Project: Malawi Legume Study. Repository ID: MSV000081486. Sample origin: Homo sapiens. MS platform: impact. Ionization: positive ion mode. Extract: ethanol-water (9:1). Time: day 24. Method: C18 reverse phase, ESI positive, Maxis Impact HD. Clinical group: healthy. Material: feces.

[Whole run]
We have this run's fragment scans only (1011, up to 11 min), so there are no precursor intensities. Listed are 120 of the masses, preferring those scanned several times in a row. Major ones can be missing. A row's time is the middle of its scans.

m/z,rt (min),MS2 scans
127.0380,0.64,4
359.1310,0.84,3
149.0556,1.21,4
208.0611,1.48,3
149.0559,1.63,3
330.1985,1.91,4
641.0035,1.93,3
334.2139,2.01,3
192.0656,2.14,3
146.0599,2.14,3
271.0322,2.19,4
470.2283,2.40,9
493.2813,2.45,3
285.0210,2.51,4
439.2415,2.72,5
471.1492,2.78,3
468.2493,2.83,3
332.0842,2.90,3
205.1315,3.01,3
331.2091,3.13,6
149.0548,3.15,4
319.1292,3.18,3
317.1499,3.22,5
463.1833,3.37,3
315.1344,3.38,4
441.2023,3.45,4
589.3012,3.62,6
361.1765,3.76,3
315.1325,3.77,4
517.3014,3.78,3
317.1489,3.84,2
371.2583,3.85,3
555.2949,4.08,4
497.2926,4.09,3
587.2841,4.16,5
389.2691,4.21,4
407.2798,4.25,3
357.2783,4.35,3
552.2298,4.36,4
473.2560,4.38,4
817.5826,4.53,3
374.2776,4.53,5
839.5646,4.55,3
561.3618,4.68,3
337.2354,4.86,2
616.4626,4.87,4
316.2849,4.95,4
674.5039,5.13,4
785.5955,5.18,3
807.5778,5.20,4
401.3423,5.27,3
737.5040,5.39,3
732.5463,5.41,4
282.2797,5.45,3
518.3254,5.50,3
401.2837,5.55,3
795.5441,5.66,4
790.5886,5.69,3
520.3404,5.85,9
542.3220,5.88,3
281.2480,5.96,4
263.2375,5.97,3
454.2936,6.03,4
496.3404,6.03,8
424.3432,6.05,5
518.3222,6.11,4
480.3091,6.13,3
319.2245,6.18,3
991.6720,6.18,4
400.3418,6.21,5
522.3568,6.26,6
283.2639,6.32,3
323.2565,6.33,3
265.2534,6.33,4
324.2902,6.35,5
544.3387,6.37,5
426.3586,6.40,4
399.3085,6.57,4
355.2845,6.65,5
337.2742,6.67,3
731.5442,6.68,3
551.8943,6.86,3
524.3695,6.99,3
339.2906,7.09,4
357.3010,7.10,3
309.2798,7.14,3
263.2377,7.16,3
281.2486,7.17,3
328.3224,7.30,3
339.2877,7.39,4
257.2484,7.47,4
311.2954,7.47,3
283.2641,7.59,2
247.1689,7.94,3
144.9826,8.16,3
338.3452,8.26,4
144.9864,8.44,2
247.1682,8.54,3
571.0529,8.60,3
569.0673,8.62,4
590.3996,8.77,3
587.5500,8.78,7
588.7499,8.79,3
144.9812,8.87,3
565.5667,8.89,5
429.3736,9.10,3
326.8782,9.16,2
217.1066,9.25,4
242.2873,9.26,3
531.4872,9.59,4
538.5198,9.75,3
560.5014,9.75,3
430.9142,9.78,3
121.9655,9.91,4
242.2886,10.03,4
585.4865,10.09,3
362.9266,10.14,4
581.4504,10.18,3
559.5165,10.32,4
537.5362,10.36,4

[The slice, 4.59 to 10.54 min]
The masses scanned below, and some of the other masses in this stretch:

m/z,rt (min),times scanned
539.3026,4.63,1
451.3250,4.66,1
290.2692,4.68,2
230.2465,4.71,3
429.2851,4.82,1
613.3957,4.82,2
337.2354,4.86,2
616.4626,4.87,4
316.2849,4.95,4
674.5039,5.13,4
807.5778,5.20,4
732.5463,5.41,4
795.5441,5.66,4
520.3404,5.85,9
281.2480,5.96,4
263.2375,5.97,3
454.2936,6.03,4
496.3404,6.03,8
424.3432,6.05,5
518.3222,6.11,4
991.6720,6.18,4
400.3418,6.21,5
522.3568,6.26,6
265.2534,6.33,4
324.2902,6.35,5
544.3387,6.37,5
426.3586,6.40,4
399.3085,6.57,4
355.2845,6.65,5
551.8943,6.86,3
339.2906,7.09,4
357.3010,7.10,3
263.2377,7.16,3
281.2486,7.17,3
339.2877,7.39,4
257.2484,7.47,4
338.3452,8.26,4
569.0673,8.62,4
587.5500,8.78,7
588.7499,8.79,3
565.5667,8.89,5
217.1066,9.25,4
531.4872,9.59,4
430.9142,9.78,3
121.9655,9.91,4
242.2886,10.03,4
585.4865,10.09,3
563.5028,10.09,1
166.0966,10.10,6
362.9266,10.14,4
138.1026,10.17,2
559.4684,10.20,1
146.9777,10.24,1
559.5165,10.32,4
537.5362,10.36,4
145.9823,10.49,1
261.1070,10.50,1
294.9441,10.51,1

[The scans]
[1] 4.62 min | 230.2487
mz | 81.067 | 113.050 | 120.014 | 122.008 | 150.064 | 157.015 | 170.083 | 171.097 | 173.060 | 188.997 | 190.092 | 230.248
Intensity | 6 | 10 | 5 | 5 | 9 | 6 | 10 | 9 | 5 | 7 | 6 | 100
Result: Best ion formula, uncertain: C14H32NO+.

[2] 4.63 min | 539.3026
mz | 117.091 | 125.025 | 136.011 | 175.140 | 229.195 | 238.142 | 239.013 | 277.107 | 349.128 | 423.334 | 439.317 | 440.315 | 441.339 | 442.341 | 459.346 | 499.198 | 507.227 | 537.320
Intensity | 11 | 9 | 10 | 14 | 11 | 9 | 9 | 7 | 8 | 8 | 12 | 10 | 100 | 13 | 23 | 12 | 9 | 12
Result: Best ion formula, uncertain: C27H48NaO7S+. Much of the strong signal is not assigned to this ion.

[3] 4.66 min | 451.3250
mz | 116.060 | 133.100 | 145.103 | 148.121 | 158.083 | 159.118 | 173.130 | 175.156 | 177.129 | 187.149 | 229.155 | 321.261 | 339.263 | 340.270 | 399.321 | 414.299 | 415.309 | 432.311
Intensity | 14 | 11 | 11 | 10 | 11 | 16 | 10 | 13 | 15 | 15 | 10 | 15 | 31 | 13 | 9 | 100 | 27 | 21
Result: [M+H]+ of C26H43NO5; probably Glycoursodeoxycholic acid, CC(CCC(=O)NCC(=O)O)C1CCC2C3C(O)CC4CC(O)CCC4(C)C3CCC12C or a near isomer. Likely class: Steroids and steroid derivatives. The selected precursor is its M+1 isotope peak.

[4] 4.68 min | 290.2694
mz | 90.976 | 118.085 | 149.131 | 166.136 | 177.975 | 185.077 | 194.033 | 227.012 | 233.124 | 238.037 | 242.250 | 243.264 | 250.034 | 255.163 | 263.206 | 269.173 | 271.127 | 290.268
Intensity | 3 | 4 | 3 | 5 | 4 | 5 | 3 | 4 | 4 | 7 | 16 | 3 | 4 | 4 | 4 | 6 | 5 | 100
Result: Best ion formula, uncertain: C16H36NO3+. A better scan would help confirm this.

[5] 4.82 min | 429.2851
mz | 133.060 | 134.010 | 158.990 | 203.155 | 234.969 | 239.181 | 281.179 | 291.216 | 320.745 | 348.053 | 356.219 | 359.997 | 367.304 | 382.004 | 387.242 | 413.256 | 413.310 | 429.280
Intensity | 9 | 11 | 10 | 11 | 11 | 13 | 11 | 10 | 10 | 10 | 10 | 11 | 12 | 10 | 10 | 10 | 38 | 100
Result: Formula: undetermined. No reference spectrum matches.

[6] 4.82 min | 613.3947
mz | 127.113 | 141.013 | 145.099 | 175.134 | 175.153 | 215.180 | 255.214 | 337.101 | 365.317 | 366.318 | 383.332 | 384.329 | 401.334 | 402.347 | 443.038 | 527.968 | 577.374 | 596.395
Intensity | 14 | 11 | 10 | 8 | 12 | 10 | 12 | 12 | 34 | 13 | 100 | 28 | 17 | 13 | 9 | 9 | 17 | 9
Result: C33H57O10+; most likely C33H56O10 as [M+H]+. No structure assigned.

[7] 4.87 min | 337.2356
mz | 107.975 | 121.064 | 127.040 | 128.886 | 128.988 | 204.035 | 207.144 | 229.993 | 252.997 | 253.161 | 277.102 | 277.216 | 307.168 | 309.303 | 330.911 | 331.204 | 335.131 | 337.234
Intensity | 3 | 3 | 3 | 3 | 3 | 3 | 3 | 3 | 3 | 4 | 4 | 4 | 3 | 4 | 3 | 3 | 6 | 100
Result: Best ion formula, uncertain: C20H33O4+. A better scan would help confirm this.

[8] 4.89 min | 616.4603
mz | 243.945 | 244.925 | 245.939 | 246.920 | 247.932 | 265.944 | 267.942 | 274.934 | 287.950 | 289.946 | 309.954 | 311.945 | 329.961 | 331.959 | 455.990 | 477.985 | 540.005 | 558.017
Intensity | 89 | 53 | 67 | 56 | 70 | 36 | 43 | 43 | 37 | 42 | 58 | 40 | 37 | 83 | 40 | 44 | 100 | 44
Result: Best ion formula, uncertain: C30H66NO11+. A better scan would help confirm this. Much of the strong signal is not assigned to this ion.

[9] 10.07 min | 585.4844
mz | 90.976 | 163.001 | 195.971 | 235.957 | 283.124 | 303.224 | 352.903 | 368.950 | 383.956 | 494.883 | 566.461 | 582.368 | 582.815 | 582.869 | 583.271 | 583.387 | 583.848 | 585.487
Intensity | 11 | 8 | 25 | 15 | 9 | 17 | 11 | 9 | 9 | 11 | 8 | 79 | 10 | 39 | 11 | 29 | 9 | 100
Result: Best ion formula, uncertain: C36H66NaO4+. A better scan would help confirm this. Much of the strong signal is not assigned to this ion.

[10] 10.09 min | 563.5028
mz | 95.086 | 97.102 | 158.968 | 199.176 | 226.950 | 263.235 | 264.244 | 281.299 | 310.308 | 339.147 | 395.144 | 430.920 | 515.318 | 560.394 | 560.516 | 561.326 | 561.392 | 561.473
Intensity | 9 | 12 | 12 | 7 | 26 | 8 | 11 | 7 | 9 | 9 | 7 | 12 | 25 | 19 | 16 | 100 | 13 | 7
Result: Composition C36H67O4+; not identified further. A better scan would help confirm this. Much of the strong signal is not assigned to this ion.

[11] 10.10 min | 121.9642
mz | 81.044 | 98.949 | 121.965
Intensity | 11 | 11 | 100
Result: Reads as inorganic or metal-containing ion. A better scan would help confirm this.

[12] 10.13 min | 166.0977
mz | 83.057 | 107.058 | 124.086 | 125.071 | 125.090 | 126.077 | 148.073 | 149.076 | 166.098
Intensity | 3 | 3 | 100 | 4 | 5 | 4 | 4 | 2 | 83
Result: C8H12N3O+; most likely C8H11N3O as [M+H]+. No structure assigned. A better scan would help confirm this.
Annotated peaks: 166.098 C8H12N3O+ precursor | 125.071 C6H9N2O+ (loss of C2H3N) | 124.086 C6H10N3+ (loss of C2H2O)

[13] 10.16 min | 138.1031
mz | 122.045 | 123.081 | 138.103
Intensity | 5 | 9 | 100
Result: Best ion formula, uncertain: C7H12N3+. A better scan would help confirm this.

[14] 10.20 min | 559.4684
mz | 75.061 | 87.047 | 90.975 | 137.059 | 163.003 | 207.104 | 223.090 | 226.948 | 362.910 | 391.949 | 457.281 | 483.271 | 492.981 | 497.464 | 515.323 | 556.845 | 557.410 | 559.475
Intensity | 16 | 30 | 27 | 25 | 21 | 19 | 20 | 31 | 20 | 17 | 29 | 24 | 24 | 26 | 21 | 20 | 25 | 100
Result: Best ion formula, uncertain: C36H63O4+. A better scan would help confirm this.

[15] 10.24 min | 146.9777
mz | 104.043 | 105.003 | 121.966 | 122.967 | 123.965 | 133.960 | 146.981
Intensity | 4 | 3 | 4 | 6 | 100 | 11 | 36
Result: Reads as inorganic or metal-containing ion.

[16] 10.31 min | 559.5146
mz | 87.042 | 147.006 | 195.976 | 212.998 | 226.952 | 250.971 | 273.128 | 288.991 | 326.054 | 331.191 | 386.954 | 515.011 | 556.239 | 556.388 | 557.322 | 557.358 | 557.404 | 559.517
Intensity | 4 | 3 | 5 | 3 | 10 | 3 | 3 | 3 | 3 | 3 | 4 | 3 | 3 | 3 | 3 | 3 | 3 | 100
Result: Best ion formula, uncertain: C34H68N2NaO2+. Another ion of the same compound would help confirm this.

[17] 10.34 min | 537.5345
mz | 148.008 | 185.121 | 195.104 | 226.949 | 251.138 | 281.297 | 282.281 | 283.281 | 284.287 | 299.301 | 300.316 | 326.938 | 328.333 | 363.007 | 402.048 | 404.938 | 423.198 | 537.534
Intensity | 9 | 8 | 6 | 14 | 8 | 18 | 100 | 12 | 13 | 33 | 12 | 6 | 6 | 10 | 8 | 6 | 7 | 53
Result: Best ion formula, uncertain: C34H69N2O2+. A better scan would help confirm this.

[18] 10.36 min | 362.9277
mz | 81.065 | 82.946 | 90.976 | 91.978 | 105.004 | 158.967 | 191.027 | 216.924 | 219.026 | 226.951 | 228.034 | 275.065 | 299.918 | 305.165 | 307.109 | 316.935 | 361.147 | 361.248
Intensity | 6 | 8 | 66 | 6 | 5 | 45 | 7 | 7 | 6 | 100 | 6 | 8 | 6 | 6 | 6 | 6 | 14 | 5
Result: Reads as salt cluster ion.

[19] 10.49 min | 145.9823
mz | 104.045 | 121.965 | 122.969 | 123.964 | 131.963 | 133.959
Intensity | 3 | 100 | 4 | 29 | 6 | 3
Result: Reads as inorganic or metal-containing ion.

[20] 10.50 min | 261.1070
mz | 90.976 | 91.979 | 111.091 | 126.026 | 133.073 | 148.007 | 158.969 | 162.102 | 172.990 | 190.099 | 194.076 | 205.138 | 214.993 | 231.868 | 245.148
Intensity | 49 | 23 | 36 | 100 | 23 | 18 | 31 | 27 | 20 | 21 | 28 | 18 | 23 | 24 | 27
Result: Small ions: 162.102 C9H12N3+, 111.091 C6H11N2+. Formula: undetermined. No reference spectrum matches.

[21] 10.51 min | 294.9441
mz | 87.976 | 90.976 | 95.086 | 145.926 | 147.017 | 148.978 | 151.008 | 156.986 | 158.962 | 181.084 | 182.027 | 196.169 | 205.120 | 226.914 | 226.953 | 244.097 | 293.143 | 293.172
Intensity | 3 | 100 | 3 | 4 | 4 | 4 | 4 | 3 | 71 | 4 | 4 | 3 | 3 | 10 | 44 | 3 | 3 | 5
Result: Probably not a sample metabolite as such: salt cluster ion, C4O4F6Na3+.

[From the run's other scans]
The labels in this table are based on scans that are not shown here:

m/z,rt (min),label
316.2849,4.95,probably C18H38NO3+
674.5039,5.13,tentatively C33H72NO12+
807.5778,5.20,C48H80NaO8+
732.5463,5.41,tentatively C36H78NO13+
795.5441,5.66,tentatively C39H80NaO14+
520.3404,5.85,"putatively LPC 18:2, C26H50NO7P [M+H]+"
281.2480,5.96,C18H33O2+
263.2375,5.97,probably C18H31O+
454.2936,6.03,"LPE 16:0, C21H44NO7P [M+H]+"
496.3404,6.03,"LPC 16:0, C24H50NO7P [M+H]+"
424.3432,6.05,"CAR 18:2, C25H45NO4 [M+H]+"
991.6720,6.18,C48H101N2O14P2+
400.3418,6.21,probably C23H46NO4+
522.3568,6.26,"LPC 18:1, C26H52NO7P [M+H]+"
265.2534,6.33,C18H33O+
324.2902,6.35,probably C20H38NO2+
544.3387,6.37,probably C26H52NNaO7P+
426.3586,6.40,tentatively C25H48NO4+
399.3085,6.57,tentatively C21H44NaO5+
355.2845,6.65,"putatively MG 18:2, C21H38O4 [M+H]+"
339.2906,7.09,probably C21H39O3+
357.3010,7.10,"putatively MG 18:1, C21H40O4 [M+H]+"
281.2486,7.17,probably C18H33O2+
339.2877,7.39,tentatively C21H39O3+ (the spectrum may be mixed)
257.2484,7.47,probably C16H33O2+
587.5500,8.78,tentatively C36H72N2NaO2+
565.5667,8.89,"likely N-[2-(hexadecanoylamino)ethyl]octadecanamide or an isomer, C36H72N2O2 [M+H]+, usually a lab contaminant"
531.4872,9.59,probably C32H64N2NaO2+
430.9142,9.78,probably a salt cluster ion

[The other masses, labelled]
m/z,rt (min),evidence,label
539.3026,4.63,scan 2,tentatively C27H48NaO7S+ (the spectrum may be mixed)
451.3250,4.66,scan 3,perhaps an isotope peak of C26H44NO5+
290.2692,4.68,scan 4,tentatively C16H36NO3+
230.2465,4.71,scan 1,tentatively C14H32NO+
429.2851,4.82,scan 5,no label
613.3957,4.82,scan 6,probably C33H56O10 [M+H]+
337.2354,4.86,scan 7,tentatively C20H33O4+
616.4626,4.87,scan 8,tentatively C30H66NO11+ (the spectrum may be mixed)
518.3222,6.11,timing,probably [M+Na]+ of the molecule that gives 496.3404 (LPC 16:0)
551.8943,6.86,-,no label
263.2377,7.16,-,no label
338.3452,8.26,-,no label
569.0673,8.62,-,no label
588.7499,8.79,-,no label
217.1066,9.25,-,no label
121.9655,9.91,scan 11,probably an inorganic or metal-containing ion
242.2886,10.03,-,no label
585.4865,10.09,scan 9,tentatively C36H66NaO4+ (the spectrum may be mixed)
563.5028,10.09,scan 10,probably C36H67O4+ (the spectrum may be mixed)
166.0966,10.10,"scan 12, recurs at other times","probably C8H11N3O [M+H]+ (perhaps background, or a peak's tail)"
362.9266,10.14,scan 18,probably a salt cluster ion
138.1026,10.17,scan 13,tentatively C7H12N3+
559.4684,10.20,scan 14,tentatively C36H63O4+
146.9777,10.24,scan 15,probably an inorganic or metal-containing ion
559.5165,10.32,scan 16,tentatively C34H68N2NaO2+
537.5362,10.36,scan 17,tentatively C34H69N2O2+
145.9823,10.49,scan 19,probably an inorganic or metal-containing ion
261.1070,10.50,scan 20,no label
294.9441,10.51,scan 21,probably a salt cluster ion

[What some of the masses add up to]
- At 6.03 min, 2 masses probably come from one molecule, LPC 16:0 (C24H50NO7P): 496.3404 [M+H]+ and 518.3222 [M+Na]+.